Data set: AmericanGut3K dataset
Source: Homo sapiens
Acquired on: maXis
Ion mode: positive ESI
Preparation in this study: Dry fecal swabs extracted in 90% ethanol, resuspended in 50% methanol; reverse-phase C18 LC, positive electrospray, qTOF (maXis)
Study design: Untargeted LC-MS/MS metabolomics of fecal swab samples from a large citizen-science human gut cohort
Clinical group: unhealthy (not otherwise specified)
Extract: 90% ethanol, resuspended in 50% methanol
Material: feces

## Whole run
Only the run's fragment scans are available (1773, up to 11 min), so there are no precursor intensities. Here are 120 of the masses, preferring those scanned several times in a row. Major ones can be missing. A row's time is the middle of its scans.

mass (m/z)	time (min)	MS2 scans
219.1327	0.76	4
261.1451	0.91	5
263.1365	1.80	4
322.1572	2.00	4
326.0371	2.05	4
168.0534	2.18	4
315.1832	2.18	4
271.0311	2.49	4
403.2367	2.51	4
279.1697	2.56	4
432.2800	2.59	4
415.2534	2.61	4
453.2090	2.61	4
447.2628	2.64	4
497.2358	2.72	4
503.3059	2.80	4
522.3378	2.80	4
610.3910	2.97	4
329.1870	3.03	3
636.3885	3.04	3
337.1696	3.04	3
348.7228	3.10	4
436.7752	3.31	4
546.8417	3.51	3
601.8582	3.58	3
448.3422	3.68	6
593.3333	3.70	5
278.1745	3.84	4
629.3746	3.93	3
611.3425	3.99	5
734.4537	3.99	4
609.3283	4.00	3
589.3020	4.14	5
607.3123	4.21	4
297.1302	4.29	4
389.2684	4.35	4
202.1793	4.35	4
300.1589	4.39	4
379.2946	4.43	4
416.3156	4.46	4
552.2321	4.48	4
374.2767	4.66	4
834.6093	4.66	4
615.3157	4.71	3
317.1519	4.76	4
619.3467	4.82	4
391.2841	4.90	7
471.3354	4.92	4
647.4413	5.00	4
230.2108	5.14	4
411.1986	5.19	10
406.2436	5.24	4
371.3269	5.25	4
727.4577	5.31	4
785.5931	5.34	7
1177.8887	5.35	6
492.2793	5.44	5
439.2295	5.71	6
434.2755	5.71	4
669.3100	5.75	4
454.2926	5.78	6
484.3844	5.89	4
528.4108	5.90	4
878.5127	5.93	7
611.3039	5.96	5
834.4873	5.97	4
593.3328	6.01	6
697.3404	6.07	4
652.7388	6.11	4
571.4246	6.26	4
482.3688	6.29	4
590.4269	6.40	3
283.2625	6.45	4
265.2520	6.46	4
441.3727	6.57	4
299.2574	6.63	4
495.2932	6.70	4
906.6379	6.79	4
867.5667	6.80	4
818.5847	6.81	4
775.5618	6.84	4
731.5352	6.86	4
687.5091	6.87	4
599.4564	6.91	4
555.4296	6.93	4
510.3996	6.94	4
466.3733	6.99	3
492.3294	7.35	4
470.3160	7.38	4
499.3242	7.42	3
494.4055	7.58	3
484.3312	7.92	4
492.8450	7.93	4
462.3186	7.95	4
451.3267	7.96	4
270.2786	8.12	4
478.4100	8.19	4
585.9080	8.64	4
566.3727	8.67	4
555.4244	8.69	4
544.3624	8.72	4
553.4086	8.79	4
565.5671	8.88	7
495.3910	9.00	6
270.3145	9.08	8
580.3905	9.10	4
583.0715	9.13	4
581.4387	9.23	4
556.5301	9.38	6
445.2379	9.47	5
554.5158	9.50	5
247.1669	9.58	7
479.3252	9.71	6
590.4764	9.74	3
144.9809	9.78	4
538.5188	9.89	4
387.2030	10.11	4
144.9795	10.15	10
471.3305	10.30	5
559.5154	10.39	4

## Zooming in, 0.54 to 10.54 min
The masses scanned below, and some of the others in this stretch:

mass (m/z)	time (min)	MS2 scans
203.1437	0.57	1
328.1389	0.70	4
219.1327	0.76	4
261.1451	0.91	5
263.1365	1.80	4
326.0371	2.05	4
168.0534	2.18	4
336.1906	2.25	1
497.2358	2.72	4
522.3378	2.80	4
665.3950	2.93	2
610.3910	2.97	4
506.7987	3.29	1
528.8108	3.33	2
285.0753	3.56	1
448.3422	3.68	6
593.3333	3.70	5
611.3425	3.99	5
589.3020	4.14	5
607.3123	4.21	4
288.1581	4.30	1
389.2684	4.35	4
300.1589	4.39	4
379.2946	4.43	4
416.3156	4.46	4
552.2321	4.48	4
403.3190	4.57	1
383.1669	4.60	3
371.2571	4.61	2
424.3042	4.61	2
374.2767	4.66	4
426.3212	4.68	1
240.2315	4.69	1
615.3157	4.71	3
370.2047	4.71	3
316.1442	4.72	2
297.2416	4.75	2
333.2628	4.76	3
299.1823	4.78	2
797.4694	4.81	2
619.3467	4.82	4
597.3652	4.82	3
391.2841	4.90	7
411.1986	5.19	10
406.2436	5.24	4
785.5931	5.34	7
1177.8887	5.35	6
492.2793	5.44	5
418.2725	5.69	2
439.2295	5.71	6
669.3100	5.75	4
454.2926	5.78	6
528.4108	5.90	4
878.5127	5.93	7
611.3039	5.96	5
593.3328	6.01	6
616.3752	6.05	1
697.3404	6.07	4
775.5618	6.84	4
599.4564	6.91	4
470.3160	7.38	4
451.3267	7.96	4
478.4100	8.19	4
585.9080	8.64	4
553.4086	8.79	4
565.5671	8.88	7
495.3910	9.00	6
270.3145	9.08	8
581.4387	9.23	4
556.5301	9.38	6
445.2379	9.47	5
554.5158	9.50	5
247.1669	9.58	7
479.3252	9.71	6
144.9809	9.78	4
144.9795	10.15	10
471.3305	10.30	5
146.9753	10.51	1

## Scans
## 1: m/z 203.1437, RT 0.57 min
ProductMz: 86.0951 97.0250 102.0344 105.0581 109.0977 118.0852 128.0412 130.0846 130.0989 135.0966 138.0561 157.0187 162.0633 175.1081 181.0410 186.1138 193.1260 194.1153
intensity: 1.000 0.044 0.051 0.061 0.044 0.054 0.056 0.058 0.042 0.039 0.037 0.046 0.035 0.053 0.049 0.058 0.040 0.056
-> Unassigned.

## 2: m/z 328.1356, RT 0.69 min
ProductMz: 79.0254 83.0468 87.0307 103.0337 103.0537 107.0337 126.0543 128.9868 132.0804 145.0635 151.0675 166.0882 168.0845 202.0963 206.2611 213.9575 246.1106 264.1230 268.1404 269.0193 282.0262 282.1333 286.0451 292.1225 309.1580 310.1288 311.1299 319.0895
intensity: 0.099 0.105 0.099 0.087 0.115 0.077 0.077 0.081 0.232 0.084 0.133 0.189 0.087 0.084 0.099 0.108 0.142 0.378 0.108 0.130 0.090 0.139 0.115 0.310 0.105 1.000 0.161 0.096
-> Fragments with one fitting formula: 132.0804 C9H10N+, 103.0537 C8H7+.

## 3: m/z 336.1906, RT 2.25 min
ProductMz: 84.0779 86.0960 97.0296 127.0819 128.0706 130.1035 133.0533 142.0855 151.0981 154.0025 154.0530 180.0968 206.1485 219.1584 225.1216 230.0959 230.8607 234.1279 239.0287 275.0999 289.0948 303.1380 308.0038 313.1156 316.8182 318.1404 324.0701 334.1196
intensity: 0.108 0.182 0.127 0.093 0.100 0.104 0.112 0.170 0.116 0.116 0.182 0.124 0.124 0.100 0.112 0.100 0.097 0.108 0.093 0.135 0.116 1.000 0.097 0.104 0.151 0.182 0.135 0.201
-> Fragments with one fitting formula: 128.0706 C6H10NO2+, 86.0960 C5H12N+. Commonly read as 86.0960 (leucine or isoleucine immonium), though other structures fit.

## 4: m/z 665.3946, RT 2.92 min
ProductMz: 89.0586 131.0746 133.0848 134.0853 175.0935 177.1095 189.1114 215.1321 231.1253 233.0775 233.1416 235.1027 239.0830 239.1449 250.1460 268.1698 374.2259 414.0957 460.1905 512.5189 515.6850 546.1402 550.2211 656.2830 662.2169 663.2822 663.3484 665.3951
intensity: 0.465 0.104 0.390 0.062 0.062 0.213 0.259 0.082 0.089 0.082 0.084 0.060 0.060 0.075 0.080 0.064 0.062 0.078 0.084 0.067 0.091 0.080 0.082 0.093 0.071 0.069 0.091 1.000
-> Best ion formula, uncertain: C29H61O16+. Another ion of the same compound would help confirm this.

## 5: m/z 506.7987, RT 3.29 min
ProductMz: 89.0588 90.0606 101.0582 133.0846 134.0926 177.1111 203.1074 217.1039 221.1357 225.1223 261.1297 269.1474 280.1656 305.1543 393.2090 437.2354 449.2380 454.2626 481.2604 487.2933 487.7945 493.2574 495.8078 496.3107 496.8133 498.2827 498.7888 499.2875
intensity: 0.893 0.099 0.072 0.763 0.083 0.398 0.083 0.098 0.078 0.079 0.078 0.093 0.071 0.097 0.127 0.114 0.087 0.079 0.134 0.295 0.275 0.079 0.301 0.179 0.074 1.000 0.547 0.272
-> Fragments with one fitting formula: 89.0588 C4H9O2+. Commonly read as 89.0588 (polyethylene glycol unit), though other structures fit.

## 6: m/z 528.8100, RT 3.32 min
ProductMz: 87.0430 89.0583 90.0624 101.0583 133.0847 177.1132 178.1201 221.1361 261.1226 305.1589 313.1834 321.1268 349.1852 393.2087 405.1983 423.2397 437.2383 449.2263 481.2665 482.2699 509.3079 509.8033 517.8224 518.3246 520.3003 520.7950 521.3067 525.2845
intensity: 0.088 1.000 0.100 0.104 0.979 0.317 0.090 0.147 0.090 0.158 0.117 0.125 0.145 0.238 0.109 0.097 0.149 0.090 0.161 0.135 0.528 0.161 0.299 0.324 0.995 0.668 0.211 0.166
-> Fragments with one fitting formula: 87.0430 C4H7O2+.

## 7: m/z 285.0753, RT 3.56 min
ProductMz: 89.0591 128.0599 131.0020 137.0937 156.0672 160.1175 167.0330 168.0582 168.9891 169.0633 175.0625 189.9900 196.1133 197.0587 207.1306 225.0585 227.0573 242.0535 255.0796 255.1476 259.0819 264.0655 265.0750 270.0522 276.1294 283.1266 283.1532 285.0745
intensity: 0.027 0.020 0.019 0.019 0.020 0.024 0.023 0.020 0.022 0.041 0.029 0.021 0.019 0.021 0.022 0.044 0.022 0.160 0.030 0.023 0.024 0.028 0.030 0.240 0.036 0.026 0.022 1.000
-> Ion C16H13O5+, likely [M+H]+ of C16H12O5; structure open.

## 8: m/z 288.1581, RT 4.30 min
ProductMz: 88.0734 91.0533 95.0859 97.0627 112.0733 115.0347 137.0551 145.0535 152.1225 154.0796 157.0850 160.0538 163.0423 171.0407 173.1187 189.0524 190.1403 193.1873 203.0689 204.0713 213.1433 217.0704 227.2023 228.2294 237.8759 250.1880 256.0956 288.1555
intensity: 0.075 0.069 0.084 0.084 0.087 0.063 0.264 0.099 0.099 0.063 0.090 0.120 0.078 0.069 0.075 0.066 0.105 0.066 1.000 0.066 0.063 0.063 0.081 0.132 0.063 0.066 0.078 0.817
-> Fragments with one fitting formula: 95.0859 C7H11+, 91.0533 C7H7+.

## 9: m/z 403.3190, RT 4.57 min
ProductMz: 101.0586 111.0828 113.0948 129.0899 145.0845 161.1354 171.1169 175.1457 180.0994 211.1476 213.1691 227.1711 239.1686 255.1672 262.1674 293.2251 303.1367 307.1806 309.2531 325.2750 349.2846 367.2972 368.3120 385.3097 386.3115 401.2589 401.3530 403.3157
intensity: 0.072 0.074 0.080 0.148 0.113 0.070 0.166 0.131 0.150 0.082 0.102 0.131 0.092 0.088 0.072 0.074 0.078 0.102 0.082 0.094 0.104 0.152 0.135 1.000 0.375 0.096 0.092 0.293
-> Best ion formula, uncertain: C26H43O3+. Estimated probability 0.63.
Fragment ions: 101.0586 C5H9O2+; 113.0948 C7H13O+; 129.0899 C7H13O2+; 171.1169 C13H15+; 211.1476 C16H19+; 325.2750 C20H37O3+ (loss of C6H6); 367.2972 C26H39O+ (loss of 2 H2O); 385.3097 C26H41O2+ (loss of H2O); 403.3157 C26H43O3+ precursor

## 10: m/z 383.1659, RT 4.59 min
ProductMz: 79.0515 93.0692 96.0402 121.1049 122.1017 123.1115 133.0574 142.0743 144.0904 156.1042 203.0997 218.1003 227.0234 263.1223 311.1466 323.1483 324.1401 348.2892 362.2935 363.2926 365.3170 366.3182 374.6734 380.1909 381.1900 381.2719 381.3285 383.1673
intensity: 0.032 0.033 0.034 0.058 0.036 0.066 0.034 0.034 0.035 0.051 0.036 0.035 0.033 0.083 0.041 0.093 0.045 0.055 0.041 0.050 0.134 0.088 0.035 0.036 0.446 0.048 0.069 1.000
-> Best ion formula, uncertain: C17H28NaO8+. A better scan would help confirm this.

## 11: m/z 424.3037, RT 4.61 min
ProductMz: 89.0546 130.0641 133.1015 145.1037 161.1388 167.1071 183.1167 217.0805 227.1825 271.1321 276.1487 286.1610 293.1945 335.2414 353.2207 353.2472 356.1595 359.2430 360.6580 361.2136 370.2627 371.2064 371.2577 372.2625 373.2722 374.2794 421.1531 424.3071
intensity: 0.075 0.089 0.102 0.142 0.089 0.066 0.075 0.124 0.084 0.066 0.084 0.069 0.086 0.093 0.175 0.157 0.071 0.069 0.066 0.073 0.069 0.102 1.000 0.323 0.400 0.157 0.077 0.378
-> [M+NH4]+ of C24H38O5; a weak lead is 3-alpha-7-beta-12-keto, CC(CCC(=O)O)C1CCC2C3C(O)CC4CC(O)CCC4(C)C3CC(=O)C12C or something close to it. Estimated probability 0.52. Class: Steroids and steroid derivatives. A better scan would help confirm this.
Chance of each structure for C24H38O5 [M+NH4]+: 3-alpha-7-beta-12-keto, CC(CCC(=O)O)C1CCC2C3C(O)CC4CC(O)CCC4(C)C3CC(=O)C12C: 0.23; 7-Ketodeoxycholic acid, CC(CCC(=O)O)C1CCC2C3C(=O)CC4CC(O)CCC4(C)C3CC(O)C12C: 0.15; 3beta,7alpha,12alpha-Trihydroxychol-5-en-24-oic Acid, CC(CCC(=O)O)C1CCC2C3C(O)C=C4CC(O)CCC4(C)C3CC(O)C12C: 0.04; 3-Dehydrocholic acid, CC(CCC(=O)O)C1CCC2C3C(O)CC4CC(=O)CCC4(C)C3CC(O)C12C: 0.03; something else: 0.55
Fragment ions: 133.1015 C10H13+; 167.1071 C10H15O2+; 183.1167 C14H15+; 353.2207 C19H31NO5+•; 353.2472 C24H33O2+; 371.2577 C24H35O3+ (loss of 2 H2O + NH3); 424.3071 C24H42NO5+ precursor

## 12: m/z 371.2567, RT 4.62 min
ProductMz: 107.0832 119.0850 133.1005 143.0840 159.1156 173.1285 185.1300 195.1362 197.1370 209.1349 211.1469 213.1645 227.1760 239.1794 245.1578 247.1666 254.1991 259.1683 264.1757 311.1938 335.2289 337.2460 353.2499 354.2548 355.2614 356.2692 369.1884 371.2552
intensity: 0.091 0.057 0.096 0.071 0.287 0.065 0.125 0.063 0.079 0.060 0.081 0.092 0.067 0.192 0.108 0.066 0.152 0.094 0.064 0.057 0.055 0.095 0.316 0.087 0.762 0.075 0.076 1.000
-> Elutes with scan 11, and together they fit one molecule, C24H38O5, as [M+NH4]+ there and [M+H-2H2O]+ here. The ion is then C24H35O3+.

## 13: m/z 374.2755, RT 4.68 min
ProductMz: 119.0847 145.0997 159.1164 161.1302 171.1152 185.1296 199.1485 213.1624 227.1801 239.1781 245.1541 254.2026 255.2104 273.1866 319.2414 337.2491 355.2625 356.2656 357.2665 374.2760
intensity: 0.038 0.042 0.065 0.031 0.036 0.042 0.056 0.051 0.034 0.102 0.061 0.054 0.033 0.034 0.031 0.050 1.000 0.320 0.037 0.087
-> Best ion formula, uncertain: C24H37O3+. What was isolated is the M+1 isotope of that ion. Estimated probability 0.55.

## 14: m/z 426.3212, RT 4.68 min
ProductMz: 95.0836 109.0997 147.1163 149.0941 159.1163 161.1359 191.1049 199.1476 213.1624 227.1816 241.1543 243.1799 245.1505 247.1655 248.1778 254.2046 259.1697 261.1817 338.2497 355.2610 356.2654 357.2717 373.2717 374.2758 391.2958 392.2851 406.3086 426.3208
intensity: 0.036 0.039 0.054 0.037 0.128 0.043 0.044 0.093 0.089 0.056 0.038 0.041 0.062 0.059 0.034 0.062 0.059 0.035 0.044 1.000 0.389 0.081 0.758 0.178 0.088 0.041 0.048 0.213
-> [M+NH4]+ of C24H40O5; probably cholic acid, CC(CCC(=O)O)C1CCC2C3C(O)CC4CC(O)CCC4(C)C3CC(O)C12C or a near isomer. A better scan would help confirm this. Estimated probability 0.74.
Chance of each structure for C24H40O5 [M+NH4]+: cholic acid, CC(CCC(=O)O)C1CCC2C3C(O)CC4CC(O)CCC4(C)C3CC(O)C12C: 0.13; Muricholic acid, CC(CCC(=O)O)C1CCC2C3C(O)C(O)C4CC(O)CCC4(C)C3CCC12C: 0.05; 1,3,12-Trihydroxycholan-24-oic acid, CC(CCC(=O)O)C1CCC2C3CCC4CC(O)CC(O)C4(C)C3CC(O)C12C: 0.04; something else: 0.78
Fragment ions: 147.1163 C11H15+; 159.1163 C12H15+; 199.1476 C15H19+; 213.1624 C16H21+; 355.2610 C24H35O2+; 373.2717 C24H37O3+ (loss of 2 H2O + NH3); 426.3208 C24H44NO5+ precursor

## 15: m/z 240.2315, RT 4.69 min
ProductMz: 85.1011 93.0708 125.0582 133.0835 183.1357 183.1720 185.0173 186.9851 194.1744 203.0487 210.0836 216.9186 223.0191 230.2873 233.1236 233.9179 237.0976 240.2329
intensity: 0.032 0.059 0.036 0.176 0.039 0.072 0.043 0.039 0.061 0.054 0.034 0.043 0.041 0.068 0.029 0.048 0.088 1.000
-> Best ion formula, uncertain: C15H30NO+. A better scan would help confirm this.

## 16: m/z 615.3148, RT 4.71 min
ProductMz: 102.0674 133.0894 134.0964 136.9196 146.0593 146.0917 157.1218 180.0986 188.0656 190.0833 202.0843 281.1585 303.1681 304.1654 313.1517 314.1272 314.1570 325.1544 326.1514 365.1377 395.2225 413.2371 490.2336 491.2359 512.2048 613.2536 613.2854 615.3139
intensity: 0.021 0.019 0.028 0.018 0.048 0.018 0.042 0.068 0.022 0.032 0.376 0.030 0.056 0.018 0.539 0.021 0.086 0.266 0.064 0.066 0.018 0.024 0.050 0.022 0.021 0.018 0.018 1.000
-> Tentatively Urobilinogen, CCC1=C(C)C(Cc2[nH]c(Cc3[nH]c(CC4NC(=O)C(C)=C4CC)c(C)c3CCC(=O)O)c(CCC(=O)O)c2C)NC1=O (C33H44N4O6, [M+Na]+). Estimated probability 0.64.
Chance of each structure for C33H44N4O6 [M+Na]+: Urobilinogen, CCC1=C(C)C(Cc2[nH]c(Cc3[nH]c(CC4NC(=O)C(C)=C4CC)c(C)c3CCC(=O)O)c(CCC(=O)O)c2C)NC1=O: 0.64; CCC1=C(C)C(Cc2[nH]c(Cc3[nH]c(CC4NC(=O)C(CC)=C4C)c(C)c3CCC(=O)O)c(CCC(=O)O)c2C)NC1=O: 0.09; something else: 0.27
Fragment ions: 134.0964 C9H12N+; 146.0593 C9H8NO+; 157.1218 C9H17O2+; 188.0656 C6H10N3O4+; 190.0833 C9H13NNaO2+; 615.3139 C33H44N4NaO6+ precursor

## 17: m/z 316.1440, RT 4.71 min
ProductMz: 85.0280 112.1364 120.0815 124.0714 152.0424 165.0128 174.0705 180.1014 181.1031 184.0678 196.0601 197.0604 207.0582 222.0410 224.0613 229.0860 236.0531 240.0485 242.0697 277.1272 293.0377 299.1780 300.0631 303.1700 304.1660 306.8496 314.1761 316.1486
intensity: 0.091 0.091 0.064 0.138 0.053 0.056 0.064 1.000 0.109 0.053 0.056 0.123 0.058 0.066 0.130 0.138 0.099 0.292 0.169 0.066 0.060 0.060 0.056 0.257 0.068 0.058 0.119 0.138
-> Fragments with one fitting formula: 120.0815 C8H10N+, 85.0280 C4H5O2+.

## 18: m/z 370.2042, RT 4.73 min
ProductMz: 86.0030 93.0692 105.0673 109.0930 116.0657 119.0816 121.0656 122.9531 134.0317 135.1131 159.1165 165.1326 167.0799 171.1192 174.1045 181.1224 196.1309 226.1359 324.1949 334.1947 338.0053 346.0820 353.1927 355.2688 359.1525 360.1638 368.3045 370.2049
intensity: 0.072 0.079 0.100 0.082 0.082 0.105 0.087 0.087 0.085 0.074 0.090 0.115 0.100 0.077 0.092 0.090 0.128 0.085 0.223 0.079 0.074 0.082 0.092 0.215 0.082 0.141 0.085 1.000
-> Best ion formula, uncertain: C19H32NO4S+. A better scan would help confirm this.

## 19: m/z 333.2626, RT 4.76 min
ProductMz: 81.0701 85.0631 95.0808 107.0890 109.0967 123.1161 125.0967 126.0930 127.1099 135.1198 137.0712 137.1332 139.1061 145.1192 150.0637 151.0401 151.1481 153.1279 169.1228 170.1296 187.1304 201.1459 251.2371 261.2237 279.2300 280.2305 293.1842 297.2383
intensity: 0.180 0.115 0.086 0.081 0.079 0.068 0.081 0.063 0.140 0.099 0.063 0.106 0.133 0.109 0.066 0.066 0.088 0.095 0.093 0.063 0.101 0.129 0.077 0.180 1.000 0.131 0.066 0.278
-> Best ion formula, uncertain: C18H37O5+. A better scan would help confirm this.

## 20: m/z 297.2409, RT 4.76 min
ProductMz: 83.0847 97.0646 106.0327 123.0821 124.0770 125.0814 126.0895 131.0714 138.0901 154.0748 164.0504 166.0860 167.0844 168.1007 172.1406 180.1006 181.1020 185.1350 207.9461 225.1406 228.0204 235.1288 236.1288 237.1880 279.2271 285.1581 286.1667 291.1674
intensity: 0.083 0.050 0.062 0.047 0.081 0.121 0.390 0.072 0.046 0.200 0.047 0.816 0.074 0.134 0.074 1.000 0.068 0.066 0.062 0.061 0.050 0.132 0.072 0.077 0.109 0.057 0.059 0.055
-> Composition C18H33O3+; not identified further. A better scan would help confirm this. Much of the strong signal is not assigned to this ion.

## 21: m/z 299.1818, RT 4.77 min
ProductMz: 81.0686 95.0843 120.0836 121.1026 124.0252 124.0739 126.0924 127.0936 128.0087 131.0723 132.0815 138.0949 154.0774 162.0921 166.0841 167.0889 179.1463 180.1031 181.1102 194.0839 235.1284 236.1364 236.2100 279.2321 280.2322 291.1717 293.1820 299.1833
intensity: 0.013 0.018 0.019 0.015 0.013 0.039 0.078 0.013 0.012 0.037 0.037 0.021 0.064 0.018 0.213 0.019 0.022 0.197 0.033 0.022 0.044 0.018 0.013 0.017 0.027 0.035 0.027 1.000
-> Best ion formula, uncertain: C14H28NaO5+. Another ion of the same compound would help confirm this.

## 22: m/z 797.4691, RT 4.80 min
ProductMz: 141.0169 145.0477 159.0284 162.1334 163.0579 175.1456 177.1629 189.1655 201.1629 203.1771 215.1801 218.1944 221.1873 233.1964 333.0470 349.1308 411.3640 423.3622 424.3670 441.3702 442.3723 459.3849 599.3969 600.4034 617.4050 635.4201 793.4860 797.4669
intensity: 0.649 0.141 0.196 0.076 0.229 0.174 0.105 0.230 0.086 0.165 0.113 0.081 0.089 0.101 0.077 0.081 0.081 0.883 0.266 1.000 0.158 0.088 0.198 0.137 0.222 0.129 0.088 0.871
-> [M+H]+ of C42H68O14; a weak lead is Soyasaponin III, CC1(C)CC(O)C2(C)CCC3(C)C(=CCC4C5(C)CCC(OC6OC(C(=O)O)C(O)C(O)C6OC6OC(CO)C(O)C(O)C6O)C(C)(CO)C5CCC43C)C2C1 or something close to it. Estimated probability 0.51.
Chance of each structure for C42H68O14 [M+H]+: Soyasaponin III, CC1(C)CC(O)C2(C)CCC3(C)C(=CCC4C5(C)CCC(OC6OC(C(=O)O)C(O)C(O)C6OC6OC(CO)C(O)C(O)C6O)C(C)(CO)C5CCC43C)C2C1: 0.33; CC1(C)CC2C3=CCC4C5(C)CCC(OC6OC(C(=O)O)C(O)C(O)C6OC6OC(CO)C(O)C(O)C6O)C(C)(CO)C5CCC4(C)C3(C)CCC2(C)CC1O: 0.03; something else: 0.64
Fragment ions: 159.0284 C6H7O5+; 177.1629 C13H21+; 201.1629 C15H21+; 215.1801 C16H23+; 423.3622 C30H47O+; 441.3702 C30H49O2+; 459.3849 C30H51O3+; 617.4050 C36H57O8+; 797.4669 C42H69O14+ precursor

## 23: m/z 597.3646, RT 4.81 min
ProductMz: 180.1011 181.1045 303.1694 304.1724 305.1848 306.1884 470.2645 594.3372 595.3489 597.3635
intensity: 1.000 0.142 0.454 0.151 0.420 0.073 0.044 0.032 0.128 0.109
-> Tentatively Stercobilinogen, CCC1C(=O)NC(Cc2[nH]c(Cc3[nH]c(CC4NC(=O)C(C)C4CC)c(C)c3CCC(=O)O)c(CCC(=O)O)c2C)C1C (C33H48N4O6, [M+H]+). Estimated probability 0.55.
Chance of each structure for C33H48N4O6 [M+H]+: Stercobilinogen, CCC1C(=O)NC(Cc2[nH]c(Cc3[nH]c(CC4NC(=O)C(C)C4CC)c(C)c3CCC(=O)O)c(CCC(=O)O)c2C)C1C: 0.55; something else: 0.45
Fragment ions: 180.1011 C10H14NO2+; 303.1694 C17H23N2O3+; 305.1848 C17H25N2O3+; 470.2645 C26H36N3O5+; 597.3635 C33H49N4O6+ precursor

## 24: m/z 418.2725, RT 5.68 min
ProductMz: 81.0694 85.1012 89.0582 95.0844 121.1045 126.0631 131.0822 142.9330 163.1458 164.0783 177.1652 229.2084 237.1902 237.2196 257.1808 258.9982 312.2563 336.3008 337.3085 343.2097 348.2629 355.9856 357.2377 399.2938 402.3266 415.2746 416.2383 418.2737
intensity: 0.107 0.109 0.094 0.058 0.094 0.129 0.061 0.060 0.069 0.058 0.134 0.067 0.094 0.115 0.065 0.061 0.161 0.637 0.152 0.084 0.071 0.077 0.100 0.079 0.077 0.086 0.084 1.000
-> Fragments with one fitting formula: 85.1012 C6H13+, 81.0694 C6H9+.

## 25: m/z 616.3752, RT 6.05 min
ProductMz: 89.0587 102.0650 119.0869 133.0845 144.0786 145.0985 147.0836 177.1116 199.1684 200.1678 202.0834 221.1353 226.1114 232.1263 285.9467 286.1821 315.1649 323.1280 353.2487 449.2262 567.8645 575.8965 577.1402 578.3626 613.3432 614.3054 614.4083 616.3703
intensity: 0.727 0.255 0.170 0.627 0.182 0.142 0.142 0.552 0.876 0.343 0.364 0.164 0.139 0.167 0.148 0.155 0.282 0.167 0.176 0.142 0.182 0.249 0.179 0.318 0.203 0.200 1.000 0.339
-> Fragments with one fitting formula: 102.0650 C3H8N3O+, 89.0587 C4H9O2+. Commonly read as 89.0587 (polyethylene glycol unit), though other structures fit.

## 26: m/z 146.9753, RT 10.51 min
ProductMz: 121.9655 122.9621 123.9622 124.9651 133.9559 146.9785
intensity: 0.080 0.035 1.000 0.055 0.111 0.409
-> Reads as inorganic or metal-containing ion. Estimated probability 0.80.

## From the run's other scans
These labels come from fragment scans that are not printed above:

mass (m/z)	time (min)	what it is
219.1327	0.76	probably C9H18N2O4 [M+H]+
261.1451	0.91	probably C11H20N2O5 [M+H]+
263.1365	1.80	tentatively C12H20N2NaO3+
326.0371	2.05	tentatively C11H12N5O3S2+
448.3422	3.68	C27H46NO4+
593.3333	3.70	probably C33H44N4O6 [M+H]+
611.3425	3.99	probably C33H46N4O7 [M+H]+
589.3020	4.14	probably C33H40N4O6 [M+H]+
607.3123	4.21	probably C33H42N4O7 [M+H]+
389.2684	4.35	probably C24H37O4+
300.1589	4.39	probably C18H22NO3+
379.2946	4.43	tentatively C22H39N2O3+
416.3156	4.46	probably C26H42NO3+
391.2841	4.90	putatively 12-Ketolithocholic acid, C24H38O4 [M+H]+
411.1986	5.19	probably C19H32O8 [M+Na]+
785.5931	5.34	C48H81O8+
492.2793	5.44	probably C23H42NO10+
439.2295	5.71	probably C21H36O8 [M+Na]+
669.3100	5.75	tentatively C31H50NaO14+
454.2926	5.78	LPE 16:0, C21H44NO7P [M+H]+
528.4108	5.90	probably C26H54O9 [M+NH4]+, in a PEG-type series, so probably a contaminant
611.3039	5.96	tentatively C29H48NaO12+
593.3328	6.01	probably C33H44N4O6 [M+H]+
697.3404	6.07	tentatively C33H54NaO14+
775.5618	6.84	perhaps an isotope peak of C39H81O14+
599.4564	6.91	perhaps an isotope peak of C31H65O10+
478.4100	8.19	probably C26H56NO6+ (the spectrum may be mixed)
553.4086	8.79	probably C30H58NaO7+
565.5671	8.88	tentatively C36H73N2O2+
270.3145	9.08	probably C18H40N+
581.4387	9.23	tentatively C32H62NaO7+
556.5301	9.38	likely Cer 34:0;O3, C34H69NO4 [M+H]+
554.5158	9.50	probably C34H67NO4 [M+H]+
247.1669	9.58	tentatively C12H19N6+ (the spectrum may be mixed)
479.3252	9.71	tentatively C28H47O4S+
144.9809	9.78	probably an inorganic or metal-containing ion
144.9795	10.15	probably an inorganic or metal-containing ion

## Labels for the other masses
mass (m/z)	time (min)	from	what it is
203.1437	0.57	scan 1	unlabelled
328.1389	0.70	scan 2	unlabelled
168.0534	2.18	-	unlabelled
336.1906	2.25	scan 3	unlabelled
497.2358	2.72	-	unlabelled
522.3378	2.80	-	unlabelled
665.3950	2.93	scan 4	tentatively C29H61O16+
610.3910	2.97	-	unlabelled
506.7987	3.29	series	probably a PEG-type polymer or detergent, in a series with steps of C2H4O
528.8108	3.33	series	probably a PEG-type polymer or detergent, in a series with steps of C2H4O
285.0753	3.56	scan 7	probably C16H12O5 [M+H]+
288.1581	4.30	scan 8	unlabelled
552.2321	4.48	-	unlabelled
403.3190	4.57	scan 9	tentatively C26H43O3+
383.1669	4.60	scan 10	tentatively C17H28NaO8+
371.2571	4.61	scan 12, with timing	probably [M+H-2H2O]+ of the molecule that gives 424.3042 (tentatively 3-alpha-7-beta-12-keto or an isomer)
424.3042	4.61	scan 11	tentatively 3-alpha-7-beta-12-keto or an isomer, C24H38O5 [M+NH4]+
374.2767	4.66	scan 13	perhaps an isotope peak of C24H37O3+
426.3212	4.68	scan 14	likely cholic acid or an isomer, C24H40O5 [M+NH4]+
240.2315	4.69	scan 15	tentatively C15H30NO+
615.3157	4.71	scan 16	tentatively Urobilinogen, C33H44N4O6 [M+Na]+
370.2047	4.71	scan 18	tentatively C19H32NO4S+
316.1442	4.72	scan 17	unlabelled
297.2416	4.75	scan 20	probably C18H33O3+ (the spectrum may be mixed)
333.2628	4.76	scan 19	tentatively C18H37O5+
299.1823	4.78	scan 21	tentatively C14H28NaO5+
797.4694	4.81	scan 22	tentatively Soyasaponin III or an isomer, C42H68O14 [M+H]+
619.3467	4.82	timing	probably [M+Na]+ of the molecule that gives 597.3652 (tentatively Stercobilinogen)
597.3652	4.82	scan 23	tentatively Stercobilinogen, C33H48N4O6 [M+H]+
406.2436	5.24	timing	probably [M+NH4]+ of the molecule that gives 411.1986 (C19H32O8)
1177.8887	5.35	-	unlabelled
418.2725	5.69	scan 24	unlabelled
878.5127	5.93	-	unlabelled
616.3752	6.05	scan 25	unlabelled
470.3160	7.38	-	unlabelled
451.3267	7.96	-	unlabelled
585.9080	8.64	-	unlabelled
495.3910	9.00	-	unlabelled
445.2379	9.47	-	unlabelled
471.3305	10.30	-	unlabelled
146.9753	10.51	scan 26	probably an inorganic or metal-containing ion

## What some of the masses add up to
- At 4.61 min, 2 masses probably come from one molecule, tentatively 3-alpha-7-beta-12-keto or an isomer (C24H38O5): 424.3042 [M+NH4]+ and 371.2571 [M+H-2H2O]+.
- At 4.82 min, 2 masses probably come from one molecule, tentatively Stercobilinogen (C33H48N4O6): 597.3652 [M+H]+ and 619.3467 [M+Na]+.
- At 5.19 min, 2 masses probably come from one molecule, C19H32O8: 411.1986 [M+Na]+ and 406.2436 [M+NH4]+.